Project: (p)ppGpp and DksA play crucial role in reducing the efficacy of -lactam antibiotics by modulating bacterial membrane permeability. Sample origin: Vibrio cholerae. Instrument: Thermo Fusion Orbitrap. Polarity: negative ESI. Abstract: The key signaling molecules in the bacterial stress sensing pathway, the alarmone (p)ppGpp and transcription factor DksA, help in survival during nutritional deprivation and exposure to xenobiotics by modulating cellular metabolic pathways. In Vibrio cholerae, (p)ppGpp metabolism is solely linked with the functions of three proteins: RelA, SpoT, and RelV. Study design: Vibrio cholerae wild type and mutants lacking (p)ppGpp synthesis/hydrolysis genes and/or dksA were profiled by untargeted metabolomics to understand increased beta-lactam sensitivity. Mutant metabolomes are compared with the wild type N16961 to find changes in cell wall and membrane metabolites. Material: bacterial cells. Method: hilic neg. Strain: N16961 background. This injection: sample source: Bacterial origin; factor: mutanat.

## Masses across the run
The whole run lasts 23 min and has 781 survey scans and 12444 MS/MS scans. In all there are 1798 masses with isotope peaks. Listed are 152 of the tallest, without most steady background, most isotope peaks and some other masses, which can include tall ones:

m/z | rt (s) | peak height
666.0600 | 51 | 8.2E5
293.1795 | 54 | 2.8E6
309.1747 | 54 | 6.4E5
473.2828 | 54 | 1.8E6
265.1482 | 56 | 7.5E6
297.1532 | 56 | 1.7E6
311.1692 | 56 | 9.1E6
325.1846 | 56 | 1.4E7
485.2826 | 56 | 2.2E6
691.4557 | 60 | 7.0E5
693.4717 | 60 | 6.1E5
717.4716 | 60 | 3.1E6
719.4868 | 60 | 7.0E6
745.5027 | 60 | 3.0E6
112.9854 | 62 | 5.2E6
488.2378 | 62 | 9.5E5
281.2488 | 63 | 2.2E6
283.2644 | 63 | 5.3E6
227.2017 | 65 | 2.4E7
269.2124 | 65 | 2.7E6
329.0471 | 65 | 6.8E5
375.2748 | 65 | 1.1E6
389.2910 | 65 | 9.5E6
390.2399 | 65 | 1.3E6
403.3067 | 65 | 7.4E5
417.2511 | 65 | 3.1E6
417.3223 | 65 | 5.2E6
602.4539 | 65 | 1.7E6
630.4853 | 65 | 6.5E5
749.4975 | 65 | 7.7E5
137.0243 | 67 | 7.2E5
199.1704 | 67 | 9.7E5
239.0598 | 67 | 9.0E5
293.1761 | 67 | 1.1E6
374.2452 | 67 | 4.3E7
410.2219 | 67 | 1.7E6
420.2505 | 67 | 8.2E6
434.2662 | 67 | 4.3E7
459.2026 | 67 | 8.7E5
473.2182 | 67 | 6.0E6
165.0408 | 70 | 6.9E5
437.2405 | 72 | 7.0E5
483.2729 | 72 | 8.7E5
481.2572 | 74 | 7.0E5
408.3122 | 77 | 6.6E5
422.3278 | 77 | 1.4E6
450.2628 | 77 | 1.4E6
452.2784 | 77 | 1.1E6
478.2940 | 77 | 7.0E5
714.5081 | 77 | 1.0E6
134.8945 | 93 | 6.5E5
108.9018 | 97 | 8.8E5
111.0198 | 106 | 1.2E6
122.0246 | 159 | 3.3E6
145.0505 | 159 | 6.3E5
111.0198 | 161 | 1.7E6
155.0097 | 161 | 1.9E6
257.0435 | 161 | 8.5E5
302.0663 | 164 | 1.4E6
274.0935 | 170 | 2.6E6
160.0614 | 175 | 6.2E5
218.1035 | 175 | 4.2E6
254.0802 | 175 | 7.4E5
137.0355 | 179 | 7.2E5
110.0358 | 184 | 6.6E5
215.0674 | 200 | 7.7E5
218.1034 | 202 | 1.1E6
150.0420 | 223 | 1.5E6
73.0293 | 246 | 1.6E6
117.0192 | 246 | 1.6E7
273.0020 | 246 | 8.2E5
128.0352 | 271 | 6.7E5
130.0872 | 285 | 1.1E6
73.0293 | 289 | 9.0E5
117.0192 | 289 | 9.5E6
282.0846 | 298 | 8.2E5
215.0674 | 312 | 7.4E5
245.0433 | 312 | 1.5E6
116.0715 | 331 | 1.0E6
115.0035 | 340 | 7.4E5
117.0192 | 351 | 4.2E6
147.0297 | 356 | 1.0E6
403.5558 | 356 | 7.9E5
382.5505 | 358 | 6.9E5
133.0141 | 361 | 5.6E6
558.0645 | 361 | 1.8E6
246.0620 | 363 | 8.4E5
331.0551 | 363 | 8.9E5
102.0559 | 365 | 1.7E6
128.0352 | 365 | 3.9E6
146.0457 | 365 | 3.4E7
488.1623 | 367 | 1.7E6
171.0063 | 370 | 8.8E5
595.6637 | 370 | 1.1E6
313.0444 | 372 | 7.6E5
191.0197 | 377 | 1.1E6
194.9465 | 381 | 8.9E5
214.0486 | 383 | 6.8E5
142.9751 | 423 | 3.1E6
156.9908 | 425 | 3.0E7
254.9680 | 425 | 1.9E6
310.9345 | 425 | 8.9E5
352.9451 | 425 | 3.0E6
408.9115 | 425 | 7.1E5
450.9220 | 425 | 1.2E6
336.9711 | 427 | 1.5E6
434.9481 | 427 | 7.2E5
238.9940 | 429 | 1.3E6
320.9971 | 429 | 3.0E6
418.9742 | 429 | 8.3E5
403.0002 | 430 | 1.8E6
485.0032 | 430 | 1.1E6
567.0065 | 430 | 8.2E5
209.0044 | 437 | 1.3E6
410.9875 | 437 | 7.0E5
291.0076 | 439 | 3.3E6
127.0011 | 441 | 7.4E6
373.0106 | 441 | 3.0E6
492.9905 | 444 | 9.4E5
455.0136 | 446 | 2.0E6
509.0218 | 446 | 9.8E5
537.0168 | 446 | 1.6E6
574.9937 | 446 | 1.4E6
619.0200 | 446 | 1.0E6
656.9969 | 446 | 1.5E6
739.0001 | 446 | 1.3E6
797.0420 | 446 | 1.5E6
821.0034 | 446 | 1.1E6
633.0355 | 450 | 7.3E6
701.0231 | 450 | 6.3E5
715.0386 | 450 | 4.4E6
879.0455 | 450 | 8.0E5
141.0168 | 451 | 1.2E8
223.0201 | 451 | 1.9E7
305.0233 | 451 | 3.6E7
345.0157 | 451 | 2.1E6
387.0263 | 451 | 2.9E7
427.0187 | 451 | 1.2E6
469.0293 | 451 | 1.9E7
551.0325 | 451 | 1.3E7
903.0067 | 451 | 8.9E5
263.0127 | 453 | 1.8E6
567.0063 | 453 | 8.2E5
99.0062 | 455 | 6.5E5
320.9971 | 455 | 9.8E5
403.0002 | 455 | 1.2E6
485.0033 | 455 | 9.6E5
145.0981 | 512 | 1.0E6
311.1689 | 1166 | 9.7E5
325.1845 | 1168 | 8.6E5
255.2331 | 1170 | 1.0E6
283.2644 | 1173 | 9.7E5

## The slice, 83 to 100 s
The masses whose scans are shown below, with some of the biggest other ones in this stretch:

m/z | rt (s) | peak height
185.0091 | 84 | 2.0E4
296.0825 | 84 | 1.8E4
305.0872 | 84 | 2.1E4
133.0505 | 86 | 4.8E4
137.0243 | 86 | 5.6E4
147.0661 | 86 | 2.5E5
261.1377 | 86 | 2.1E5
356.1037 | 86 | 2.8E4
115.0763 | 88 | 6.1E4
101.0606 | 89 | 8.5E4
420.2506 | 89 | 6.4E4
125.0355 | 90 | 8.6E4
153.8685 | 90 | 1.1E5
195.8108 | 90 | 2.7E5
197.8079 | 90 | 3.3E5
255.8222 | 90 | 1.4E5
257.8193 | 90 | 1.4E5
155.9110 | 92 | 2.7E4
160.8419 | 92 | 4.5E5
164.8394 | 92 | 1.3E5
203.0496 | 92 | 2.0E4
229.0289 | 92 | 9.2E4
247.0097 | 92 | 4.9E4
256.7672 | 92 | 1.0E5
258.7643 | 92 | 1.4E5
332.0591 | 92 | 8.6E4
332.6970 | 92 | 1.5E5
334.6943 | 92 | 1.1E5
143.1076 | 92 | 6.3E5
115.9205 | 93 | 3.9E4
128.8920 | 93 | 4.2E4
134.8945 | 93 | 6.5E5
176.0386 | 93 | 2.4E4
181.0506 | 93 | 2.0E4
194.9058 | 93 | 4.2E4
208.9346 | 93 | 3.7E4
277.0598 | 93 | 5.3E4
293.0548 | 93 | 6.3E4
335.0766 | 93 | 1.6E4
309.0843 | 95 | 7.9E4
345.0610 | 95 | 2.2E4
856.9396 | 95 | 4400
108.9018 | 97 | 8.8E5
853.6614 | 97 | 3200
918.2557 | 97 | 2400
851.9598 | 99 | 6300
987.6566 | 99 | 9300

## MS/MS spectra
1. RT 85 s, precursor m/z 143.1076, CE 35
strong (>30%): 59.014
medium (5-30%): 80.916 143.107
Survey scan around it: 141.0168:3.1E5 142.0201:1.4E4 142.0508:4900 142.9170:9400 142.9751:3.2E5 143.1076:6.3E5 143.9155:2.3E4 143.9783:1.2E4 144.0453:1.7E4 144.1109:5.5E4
C8H15O2-; most likely C8H16O2 as [M-H]-. No structure assigned. (p = 0.79).
Possible structures for C8H16O2 [M-H]- (probability):
  Hexyl acetate, CCCCCCOC(C)=O 0.09
  octanoate, CCCCCCCC(=O)O 0.09
  not listed 0.82

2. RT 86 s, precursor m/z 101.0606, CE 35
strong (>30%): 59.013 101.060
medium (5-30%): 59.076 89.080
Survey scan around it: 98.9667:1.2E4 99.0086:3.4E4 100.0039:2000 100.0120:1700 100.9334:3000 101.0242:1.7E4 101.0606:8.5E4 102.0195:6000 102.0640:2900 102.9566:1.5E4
Neutral losses: C3H6 to 59.013. Best ion formula, uncertain: C5H9O2-. (p = 0.51)

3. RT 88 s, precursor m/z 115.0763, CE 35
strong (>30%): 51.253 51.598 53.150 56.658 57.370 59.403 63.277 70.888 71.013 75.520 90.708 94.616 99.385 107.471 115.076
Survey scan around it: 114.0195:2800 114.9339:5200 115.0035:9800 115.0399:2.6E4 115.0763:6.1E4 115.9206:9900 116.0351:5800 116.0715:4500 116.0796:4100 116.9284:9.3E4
Ion formula C6H11O2-; adduct and structure open. This scan alone may not settle the call. Much of the strong signal is not assigned to this ion.

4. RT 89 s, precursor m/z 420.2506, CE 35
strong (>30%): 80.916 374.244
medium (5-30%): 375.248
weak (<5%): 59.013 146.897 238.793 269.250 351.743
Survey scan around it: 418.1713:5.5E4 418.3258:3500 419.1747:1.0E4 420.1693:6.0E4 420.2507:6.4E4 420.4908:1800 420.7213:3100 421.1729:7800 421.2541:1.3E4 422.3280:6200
Neutral losses: CH2O2 to 374.244. Best ion formula, uncertain: C22H34N3O5-. This ion alone may not settle the call. (p = 0.69) The spectrum may be mixed.

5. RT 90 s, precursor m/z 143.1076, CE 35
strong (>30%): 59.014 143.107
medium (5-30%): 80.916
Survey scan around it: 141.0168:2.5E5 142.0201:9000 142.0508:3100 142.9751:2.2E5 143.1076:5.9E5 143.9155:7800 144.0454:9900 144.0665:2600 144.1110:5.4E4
C8H15O2-; most likely C8H16O2 as [M-H]-. No structure assigned. (p = 0.79).
Possible structures for C8H16O2 [M-H]- (probability):
  Hexyl acetate, CCCCCCOC(C)=O 0.25
  not listed 0.75

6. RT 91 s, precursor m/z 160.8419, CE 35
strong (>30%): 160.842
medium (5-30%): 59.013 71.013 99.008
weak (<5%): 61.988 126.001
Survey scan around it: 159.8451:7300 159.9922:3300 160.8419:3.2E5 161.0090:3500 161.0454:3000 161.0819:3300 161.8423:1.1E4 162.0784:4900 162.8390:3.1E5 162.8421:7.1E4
Likely inorganic or metal-containing ion. This scan alone may not settle the call. (p = 0.78)

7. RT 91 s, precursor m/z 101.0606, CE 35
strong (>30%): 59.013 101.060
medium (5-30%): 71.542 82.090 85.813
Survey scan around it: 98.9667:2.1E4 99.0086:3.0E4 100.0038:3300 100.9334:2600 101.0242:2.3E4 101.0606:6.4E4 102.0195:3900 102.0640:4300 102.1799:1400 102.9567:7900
Neutral losses: C3H6 to 59.013. Ion formula C5H9O2-; adduct and structure open. This scan alone may not settle the call. (p = 0.92).
Possible structures for C5H10O2 [M-H]- (probability):
  Propyl acetate, CCCOC(C)=O 0.14
  Isopropyl acetate, CC(=O)OC(C)C 0.09
  Methyl isobutyrate, COC(=O)C(C)C 0.04
  isovalerate, CC(C)CC(=O)O 0.04
  pent-4-ene-2,2-diol, C=CCC(C)(O)O 0.03
  not listed 0.66

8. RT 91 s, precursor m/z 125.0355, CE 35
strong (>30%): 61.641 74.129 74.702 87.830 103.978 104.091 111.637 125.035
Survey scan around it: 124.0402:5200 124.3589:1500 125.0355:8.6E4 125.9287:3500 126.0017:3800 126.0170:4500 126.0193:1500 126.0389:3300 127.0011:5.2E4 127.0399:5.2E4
Best ion formula, uncertain: C5H5N2O2-. This scan alone may not settle the call. Much of the strong signal is not assigned to this ion.

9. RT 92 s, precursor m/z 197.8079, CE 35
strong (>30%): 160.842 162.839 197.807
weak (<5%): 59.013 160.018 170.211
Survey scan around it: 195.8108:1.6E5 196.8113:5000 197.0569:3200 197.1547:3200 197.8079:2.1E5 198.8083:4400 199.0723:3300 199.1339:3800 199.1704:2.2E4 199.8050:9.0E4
Likely inorganic or metal-containing ion. This scan alone may not settle the call. (p = 0.78)

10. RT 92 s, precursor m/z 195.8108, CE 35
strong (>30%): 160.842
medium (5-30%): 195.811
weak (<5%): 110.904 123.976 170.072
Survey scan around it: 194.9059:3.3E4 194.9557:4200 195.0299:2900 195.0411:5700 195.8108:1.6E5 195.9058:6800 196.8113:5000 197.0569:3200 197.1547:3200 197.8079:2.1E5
Likely inorganic or metal-containing ion. (p = 0.65)

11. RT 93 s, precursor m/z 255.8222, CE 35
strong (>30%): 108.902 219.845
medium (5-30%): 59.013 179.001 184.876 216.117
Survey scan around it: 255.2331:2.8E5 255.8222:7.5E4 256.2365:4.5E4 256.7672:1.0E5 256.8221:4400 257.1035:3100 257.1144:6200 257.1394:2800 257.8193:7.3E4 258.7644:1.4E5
Likely inorganic or metal-containing ion. (p = 0.65) The spectrum may be mixed.

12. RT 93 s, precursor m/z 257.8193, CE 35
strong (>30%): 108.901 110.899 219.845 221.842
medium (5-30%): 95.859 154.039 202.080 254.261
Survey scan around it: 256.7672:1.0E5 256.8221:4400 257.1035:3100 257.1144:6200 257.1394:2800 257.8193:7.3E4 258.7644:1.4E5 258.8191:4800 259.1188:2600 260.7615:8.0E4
Likely inorganic or metal-containing ion. (p = 0.80)

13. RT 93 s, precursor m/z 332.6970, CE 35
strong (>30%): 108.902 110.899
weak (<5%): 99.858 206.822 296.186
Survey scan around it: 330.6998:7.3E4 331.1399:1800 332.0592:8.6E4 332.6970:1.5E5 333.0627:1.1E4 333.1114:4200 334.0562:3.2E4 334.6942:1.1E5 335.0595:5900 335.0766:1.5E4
Likely inorganic or metal-containing ion. (p = 0.65)

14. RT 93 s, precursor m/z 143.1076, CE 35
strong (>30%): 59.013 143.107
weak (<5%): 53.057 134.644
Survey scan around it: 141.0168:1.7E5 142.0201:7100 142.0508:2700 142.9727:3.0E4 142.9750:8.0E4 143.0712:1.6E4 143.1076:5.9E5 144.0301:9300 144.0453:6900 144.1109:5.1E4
C8H15O2-; most likely C8H16O2 as [M-H]-. No structure assigned. This scan alone may not settle the call. (p = 0.70).
Possible structures for C8H16O2 [M-H]- (probability):
  Hexyl acetate, CCCCCCOC(C)=O 0.22
  not listed 0.78

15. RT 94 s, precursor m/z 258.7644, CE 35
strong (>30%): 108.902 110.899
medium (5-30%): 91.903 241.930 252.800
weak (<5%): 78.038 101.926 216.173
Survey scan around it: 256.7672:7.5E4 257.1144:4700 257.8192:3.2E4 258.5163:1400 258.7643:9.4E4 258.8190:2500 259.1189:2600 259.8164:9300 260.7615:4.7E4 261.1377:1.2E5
Likely inorganic or metal-containing ion. (p = 0.65)

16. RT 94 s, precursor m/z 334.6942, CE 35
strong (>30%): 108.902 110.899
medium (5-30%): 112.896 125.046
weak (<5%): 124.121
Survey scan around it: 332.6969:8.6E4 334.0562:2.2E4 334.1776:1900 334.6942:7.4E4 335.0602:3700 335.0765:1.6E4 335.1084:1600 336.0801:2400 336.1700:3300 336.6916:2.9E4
Likely inorganic or metal-containing ion. (p = 0.80)

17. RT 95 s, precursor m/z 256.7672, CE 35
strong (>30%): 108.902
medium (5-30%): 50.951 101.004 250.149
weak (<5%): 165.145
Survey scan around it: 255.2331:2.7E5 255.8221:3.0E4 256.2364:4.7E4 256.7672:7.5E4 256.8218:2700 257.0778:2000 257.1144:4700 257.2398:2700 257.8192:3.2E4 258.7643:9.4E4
Likely inorganic or metal-containing ion. (p = 0.65)

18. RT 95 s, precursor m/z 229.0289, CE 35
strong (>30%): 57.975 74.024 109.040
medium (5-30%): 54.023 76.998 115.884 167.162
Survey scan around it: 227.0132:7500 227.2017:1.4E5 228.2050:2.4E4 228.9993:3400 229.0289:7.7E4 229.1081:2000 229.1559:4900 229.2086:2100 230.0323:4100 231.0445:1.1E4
Best ion formula, uncertain: C8H9N2O4S-. (p = 0.65)

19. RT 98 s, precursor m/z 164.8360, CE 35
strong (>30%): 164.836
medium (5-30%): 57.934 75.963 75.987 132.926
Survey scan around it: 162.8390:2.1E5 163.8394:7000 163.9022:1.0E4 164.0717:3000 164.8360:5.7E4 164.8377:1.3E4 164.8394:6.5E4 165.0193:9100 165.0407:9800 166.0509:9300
Likely inorganic or metal-containing ion. (p = 0.65) The spectrum may be mixed.

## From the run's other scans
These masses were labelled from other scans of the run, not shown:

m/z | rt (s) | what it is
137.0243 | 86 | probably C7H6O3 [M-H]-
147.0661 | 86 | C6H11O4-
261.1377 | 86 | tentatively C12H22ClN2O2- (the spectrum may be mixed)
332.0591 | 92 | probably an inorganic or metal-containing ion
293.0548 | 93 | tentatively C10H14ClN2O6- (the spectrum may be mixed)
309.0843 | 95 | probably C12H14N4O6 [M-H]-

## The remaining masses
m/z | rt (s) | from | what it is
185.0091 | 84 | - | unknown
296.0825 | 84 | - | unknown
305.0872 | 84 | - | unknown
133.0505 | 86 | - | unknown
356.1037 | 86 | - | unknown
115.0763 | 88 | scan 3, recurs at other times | probably C6H11O2- (the spectrum may be mixed) (perhaps background, or a peak's tail)
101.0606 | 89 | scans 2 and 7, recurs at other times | tentatively C5H9O2- (perhaps background, or a peak's tail)
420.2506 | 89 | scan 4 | tentatively C22H34N3O5- (the spectrum may be mixed)
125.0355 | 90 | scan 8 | tentatively C5H5N2O2- (the spectrum may be mixed)
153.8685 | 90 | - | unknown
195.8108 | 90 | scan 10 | probably an inorganic or metal-containing ion
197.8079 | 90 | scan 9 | probably an inorganic or metal-containing ion
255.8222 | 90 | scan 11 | probably an inorganic or metal-containing ion
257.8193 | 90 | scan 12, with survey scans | probably an isotope peak of 255.8222
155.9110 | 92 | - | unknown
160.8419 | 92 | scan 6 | probably an inorganic or metal-containing ion
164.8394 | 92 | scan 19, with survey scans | probably an isotope peak of 162.8421
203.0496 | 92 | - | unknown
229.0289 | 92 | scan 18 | tentatively C8H9N2O4S-
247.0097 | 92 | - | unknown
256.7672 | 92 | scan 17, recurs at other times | probably an inorganic or metal-containing ion (perhaps background, or a peak's tail)
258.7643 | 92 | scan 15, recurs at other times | probably an inorganic or metal-containing ion (perhaps background, or a peak's tail)
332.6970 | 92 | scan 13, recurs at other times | probably an inorganic or metal-containing ion (perhaps background, or a peak's tail)
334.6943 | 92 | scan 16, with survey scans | probably an isotope peak of 332.6970
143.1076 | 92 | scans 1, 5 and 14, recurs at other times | probably C8H16O2 [M-H]- (perhaps background, or a peak's tail)
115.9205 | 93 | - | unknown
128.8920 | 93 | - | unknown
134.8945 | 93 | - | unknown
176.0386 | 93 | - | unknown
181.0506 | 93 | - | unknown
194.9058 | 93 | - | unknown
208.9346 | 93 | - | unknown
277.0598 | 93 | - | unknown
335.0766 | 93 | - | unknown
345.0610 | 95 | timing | probably [M+Cl]- of the molecule that gives 309.0843 (C12H14N4O6)
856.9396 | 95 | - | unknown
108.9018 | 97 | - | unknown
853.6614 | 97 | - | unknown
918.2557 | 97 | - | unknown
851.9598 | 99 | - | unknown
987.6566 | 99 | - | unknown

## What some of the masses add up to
- At 95 s, 2 masses probably come from one molecule, C12H14N4O6: 309.0843 [M-H]- and 345.0610 [M+Cl]-.